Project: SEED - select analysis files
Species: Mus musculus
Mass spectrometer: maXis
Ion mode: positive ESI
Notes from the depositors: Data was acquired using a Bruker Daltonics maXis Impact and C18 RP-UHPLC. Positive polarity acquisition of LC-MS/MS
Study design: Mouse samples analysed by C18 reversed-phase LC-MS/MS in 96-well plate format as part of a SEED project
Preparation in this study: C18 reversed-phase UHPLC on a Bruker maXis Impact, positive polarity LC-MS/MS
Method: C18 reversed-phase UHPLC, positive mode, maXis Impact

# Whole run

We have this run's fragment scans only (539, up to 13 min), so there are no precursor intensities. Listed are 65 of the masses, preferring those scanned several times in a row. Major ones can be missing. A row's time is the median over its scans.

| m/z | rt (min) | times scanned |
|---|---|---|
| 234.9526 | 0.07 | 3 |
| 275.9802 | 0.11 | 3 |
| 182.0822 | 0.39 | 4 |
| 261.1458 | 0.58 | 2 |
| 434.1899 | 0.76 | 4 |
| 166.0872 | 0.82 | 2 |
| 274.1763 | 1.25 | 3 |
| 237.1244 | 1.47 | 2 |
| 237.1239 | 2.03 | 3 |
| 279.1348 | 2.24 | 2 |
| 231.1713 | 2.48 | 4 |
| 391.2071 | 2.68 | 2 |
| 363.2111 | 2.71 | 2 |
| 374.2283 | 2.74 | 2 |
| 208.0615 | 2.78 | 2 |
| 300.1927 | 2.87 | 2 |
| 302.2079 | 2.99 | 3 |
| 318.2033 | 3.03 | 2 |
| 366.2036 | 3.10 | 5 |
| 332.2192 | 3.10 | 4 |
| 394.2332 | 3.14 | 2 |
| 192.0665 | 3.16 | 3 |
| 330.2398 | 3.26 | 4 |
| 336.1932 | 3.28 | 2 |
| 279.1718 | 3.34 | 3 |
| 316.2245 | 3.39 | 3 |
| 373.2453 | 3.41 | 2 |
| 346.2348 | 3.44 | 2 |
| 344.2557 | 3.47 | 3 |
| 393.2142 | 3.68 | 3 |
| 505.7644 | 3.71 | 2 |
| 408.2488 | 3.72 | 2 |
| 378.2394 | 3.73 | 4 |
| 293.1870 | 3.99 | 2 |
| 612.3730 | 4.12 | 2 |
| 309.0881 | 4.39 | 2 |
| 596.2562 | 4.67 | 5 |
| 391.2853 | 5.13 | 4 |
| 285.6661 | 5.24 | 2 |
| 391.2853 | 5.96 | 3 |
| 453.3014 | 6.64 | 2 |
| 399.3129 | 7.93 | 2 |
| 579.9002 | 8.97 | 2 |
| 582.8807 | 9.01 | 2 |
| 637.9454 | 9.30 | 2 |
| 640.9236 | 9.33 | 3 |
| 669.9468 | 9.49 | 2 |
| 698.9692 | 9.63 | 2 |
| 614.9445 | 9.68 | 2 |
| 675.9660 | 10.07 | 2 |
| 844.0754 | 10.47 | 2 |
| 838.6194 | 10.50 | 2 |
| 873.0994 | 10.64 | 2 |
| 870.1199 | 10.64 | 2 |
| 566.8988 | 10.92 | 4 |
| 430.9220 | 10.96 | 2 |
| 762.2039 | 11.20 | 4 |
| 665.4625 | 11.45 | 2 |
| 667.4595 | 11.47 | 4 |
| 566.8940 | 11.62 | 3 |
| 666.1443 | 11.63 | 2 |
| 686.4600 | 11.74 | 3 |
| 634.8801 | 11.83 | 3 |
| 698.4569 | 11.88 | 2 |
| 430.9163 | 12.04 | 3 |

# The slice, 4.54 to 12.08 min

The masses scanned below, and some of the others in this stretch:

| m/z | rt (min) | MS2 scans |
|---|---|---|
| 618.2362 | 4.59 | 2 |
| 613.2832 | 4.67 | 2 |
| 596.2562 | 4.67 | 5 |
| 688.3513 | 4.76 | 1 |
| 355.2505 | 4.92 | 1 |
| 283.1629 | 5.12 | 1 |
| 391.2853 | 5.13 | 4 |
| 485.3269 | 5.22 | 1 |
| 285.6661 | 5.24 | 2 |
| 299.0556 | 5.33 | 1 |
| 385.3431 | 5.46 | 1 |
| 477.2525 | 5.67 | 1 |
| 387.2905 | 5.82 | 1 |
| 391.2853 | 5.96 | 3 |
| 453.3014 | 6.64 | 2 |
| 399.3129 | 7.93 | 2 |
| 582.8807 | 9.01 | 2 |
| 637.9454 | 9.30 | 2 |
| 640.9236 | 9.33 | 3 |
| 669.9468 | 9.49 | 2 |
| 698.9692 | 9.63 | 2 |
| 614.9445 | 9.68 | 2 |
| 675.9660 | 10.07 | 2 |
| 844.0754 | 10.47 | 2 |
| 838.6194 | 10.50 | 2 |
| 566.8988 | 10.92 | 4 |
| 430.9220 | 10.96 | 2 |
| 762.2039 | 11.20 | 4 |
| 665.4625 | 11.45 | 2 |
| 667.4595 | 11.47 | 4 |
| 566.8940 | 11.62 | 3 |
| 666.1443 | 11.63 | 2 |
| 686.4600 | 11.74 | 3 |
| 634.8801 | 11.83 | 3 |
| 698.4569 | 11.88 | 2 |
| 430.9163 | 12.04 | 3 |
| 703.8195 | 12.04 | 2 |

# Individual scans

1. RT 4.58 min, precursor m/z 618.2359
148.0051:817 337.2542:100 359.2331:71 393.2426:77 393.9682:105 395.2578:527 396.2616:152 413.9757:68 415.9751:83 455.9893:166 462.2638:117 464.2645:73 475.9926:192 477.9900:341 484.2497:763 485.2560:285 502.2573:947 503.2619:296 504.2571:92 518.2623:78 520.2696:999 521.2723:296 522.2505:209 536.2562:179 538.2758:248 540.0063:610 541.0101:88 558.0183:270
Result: Likely formula C26H45NO10S2 ([M+Na]+, ion C26H45NNaO10S2+). Class: Steroids and steroid derivatives.
Chance of each structure for C26H45NO10S2 [M+Na]+:
3-Sulfocholyltaurine, CC(CCC(=O)NCCS(=O)(=O)O)C1CCC2C3C(O)CC4CC(OS(=O)(=O)O)CCC4(C)C3CC(O)C12C: 8%
CC(CCC(=O)NCCS(=O)(=O)O)C1CCC2C3C(OS(=O)(=O)O)CC4CC(O)CCC4(C)C3CC(O)C12C: 3%
none of these: 89%
Peaks:
148.0051 C2H7NNaO3S+
522.2505 C25H41NNaO7S+
536.2562 C24H42NO10S+
538.2758 C26H43NaO10+•

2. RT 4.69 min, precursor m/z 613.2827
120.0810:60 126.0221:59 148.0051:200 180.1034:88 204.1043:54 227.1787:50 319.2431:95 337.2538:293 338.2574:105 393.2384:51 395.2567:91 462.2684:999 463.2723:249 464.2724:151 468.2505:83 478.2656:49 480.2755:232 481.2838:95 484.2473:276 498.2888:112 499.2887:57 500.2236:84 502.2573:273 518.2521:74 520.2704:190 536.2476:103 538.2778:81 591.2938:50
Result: Ion formula probably C26H49N2O10S2+.
Chance of each structure for C26H45NO10S2 [M+NH4]+:
3-Sulfocholyltaurine, CC(CCC(=O)NCCS(=O)(=O)O)C1CCC2C3C(O)CC4CC(OS(=O)(=O)O)CCC4(C)C3CC(O)C12C: 42%
CC(CCC(=O)NCCS(=O)(=O)O)C1CCC2C3C(OS(=O)(=O)O)CC4CC(O)CCC4(C)C3CC(O)C12C: 6%
none of these: 52%
Peaks:
120.0810 C8H10N+
126.0221 C2H8NO3S+
180.1034 C10H14NO2+
462.2684 C22H40NO9+
481.2838 C23H45O8S+
520.2704 C25H44O9S+•

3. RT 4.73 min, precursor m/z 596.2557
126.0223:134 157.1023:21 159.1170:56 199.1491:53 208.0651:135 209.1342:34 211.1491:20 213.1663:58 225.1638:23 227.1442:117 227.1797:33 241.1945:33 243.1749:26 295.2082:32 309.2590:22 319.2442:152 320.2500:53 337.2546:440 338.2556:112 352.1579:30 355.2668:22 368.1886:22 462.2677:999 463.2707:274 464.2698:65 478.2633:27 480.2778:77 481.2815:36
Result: [M+H]+ of C26H45NO10S2; a weak lead is 3-Sulfocholyltaurine, CC(CCC(=O)NCCS(=O)(=O)O)C1CCC2C3C(O)CC4CC(OS(=O)(=O)O)CCC4(C)C3CC(O)C12C or something close to it. Class: Steroids and steroid derivatives.
Chance of each structure for C26H45NO10S2 [M+H]+:
3-Sulfocholyltaurine, CC(CCC(=O)NCCS(=O)(=O)O)C1CCC2C3C(O)CC4CC(OS(=O)(=O)O)CCC4(C)C3CC(O)C12C: 40%
CC(CCC(=O)NCCS(=O)(=O)O)C1CCC2C3C(OS(=O)(=O)O)CC4CC(O)CCC4(C)C3CC(O)C12C: 13%
CC(CCC(=O)NCCS(=O)(=O)O)C1CCC2C3C(OS(=O)(=O)O)C(O)C4CC(O)CCC4(C)C3CCC12C: 6%
none of these: 41%
Peaks:
126.0223 C2H8NO3S+
159.1170 C12H15+
199.1491 C15H19+
208.0651 C7H14NO4S+
227.1442 C16H19O+
319.2442 C24H31+
337.2546 C24H33O+

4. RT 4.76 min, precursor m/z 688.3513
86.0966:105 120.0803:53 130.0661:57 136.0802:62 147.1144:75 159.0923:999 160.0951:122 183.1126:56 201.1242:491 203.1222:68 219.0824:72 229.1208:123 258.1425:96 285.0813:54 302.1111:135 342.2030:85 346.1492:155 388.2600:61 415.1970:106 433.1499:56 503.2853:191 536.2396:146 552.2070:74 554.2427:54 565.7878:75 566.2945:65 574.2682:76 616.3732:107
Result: Fragments with one fitting formula: 159.0923 C10H11N2+, 130.0661 C9H8N+, 86.0966 C5H12N+. Possible markers: 159.0923 (tryptophan immonium). No formula scored well. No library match.

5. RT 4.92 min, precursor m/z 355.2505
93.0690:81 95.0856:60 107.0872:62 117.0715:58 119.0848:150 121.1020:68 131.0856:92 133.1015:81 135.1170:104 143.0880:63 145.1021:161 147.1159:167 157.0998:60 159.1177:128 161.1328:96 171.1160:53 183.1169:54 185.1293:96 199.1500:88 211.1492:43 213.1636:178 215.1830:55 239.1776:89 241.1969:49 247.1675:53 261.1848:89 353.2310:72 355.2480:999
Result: Composition C20H35O5+; not identified further. This scan alone may not settle the call.

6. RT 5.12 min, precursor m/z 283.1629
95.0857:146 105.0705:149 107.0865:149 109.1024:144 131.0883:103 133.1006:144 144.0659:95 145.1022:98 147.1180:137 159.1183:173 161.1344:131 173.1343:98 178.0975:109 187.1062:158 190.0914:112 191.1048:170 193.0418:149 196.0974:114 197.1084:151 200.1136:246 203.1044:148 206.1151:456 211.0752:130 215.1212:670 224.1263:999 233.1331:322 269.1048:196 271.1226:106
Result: Fragments with one fitting formula: 144.0659 C6H10NO3+, 109.1024 C8H13+, 95.0857 C7H11+. No formula scored well. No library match.

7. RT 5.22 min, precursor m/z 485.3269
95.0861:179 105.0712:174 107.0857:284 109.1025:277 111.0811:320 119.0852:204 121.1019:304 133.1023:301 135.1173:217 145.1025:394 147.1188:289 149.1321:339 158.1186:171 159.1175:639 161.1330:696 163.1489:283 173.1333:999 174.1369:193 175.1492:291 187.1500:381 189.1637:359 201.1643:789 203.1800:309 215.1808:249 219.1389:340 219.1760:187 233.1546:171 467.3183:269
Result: Likely formula C30H44O5 ([M+H]+, ion C30H45O5+). Class: Prenol lipids.
Peaks:
95.0861 C7H11+
105.0712 C8H9+
107.0857 C8H11+
109.1025 C8H13+
111.0811 C7H11O+
119.0852 C9H11+
121.1019 C9H13+
133.1023 C10H13+
135.1173 C10H15+
145.1025 C11H13+
149.1321 C11H17+
159.1175 C12H15+
161.1330 C12H17+
163.1489 C12H19+
173.1333 C13H17+
175.1492 C13H19+
187.1500 C14H19+
189.1637 C14H21+
201.1643 C15H21+
203.1800 C15H23+
215.1808 C16H23+
219.1389 C14H19O2+
219.1760 C15H23O+
233.1546 C15H21O2+
467.3183 C30H43O4+

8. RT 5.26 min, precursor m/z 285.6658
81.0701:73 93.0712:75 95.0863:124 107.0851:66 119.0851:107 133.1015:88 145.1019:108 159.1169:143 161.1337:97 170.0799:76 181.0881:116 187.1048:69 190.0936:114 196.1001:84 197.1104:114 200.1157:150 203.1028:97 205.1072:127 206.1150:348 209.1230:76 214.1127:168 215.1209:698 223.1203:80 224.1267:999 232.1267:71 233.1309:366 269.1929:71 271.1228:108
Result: Fragments with one fitting formula: 81.0701 C6H9+. No formula scored well. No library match.

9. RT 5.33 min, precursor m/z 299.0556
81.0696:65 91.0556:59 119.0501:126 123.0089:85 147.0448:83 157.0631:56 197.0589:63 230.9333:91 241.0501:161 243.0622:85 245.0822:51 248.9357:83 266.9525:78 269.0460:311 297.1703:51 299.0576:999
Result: Tentatively Irilone, O=c1c(-c2ccc(O)cc2)coc2cc3c(c(O)c12)OCO3 (C16H10O6, [M+H]+). Class: Isoflavonoids.
Chance of each structure for C16H10O6 [M+H]+:
Irilone, O=c1c(-c2ccc(O)cc2)coc2cc3c(c(O)c12)OCO3: 60%
8,9-dihydroxy-7-phenyl-[1,3]dioxolo[4,5-g]chromen-6-one, O=c1oc2cc3c(c(O)c2c(O)c1-c1ccccc1)OCO3: 3%
none of these: 37%
Peaks:
119.0501 C8H7O+
147.0448 C9H7O2+
241.0501 C14H9O4+
269.0460 C15H9O5+
299.0576 C16H11O6+ (precursor)

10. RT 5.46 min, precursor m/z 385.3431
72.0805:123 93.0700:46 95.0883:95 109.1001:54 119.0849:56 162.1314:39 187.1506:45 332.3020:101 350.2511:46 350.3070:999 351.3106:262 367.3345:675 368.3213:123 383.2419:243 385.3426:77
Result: Ion formula probably C22H45N2O3+.
Peaks:
72.0805 C4H10N+
93.0700 C7H9+
119.0849 C9H11+
350.3070 C22H40NO2+
367.3345 C22H43N2O2+
385.3426 C22H45N2O3+ (precursor)

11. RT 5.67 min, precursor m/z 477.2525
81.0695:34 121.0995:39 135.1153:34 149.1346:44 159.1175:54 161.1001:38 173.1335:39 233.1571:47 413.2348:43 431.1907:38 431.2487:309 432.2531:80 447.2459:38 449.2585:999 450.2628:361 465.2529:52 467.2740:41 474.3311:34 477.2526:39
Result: Mass differences fit CO to 449.2585, CH2O2 to 431.2487. Fragments with one fitting formula: 159.1175 C12H15+. No formula scored well. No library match.

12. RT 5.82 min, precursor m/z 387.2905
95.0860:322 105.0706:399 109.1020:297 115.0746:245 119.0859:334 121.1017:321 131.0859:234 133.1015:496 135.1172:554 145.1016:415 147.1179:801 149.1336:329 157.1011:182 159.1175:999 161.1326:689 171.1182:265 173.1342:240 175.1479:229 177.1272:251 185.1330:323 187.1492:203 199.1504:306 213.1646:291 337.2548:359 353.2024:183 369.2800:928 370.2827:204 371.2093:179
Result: [M+H-2H2O]+ of C25H42O5; probably COC(=O)CCC(C)C1CCC2C3C(O)C(O)C4CC(O)CCC4(C)C3CCC12C or a near isomer. Class: Steroids and steroid derivatives.
Chance of each structure:
COC(=O)CCC(C)C1CCC2C3C(O)C(O)C4CC(O)CCC4(C)C3CCC12C as [M+H-2H2O]+: 23%
COC(=O)CCC(C)C1CCC2C3C(O)CC4(O)CC(O)CCC4(C)C3CCC12C as [M+H-2H2O]+: 8%
COC(=O)CCC(C)C1CCC2C3CC(=O)C4CC(O)CCC4(C)C3CCC12C as [M+H-H2O]+: 4%
none of these: 65%
Peaks:
95.0860 C7H11+
105.0706 C8H9+
109.1020 C8H13+
119.0859 C9H11+
121.1017 C9H13+
131.0859 C10H11+
133.1015 C10H13+
135.1172 C10H15+
145.1016 C11H13+
147.1179 C11H15+
149.1336 C11H17+
157.1011 C12H13+
159.1175 C12H15+
161.1326 C12H17+
171.1182 C13H15+
173.1342 C13H17+
175.1479 C13H19+
177.1272 C12H17O+
185.1330 C14H17+
187.1492 C14H19+
213.1646 C16H21+
337.2548 C24H33O+
369.2800 C25H37O2+

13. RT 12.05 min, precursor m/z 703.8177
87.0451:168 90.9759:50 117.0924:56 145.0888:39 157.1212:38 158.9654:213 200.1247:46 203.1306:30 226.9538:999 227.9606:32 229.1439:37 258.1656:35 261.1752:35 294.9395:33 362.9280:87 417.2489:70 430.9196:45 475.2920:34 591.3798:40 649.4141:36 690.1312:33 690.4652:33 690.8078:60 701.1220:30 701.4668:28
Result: Fragments with one fitting formula: 117.0924 C6H13O2+, 87.0451 C4H7O2+. No formula scored well. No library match.

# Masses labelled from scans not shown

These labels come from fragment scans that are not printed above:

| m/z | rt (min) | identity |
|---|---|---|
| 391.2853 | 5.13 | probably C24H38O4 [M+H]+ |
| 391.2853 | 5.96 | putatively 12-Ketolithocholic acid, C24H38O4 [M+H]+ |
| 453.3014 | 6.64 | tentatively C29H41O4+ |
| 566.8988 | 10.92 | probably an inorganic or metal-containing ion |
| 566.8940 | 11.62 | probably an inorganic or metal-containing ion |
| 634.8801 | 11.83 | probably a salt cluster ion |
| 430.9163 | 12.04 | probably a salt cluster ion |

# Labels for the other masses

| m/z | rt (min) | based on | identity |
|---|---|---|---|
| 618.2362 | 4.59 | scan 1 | probably C26H45NO10S2 [M+Na]+ |
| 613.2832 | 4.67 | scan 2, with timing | probably [M+NH4]+ of the molecule that gives 596.2562 (tentatively 3-Sulfocholyltaurine or an isomer) |
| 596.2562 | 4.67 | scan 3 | tentatively 3-Sulfocholyltaurine or an isomer, C26H45NO10S2 [M+H]+ |
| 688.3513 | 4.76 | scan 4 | not assigned |
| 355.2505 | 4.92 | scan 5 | probably C20H35O5+ |
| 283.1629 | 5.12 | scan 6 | not assigned |
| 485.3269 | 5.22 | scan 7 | probably C30H44O5 [M+H]+ |
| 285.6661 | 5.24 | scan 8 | not assigned |
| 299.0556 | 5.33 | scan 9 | tentatively Irilone, C16H10O6 [M+H]+ |
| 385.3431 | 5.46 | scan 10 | tentatively C22H45N2O3+ |
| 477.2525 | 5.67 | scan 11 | not assigned |
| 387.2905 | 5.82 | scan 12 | likely COC(=O)CCC(C)C1CCC2C3C(O)C(O)C4CC(O)CCC4(C)C3CCC12C or an isomer, C25H42O5 [M+H-2H2O]+ |
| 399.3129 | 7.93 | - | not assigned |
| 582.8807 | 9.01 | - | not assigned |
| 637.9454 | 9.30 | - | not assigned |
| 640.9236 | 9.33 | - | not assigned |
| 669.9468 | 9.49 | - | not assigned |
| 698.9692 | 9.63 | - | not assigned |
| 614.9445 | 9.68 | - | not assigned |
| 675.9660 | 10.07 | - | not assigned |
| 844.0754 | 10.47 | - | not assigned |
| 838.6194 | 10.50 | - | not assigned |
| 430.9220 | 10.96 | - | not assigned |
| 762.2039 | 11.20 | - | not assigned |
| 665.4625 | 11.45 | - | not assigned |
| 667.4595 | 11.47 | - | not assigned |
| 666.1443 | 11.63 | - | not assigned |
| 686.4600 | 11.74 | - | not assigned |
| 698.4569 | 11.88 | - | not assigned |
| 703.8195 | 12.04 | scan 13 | not assigned |

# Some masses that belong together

- At 4.67 min, 2 masses probably come from one molecule, tentatively 3-Sulfocholyltaurine or an isomer (C26H45NO10S2): 596.2562 [M+H]+ and 613.2832 [M+NH4]+.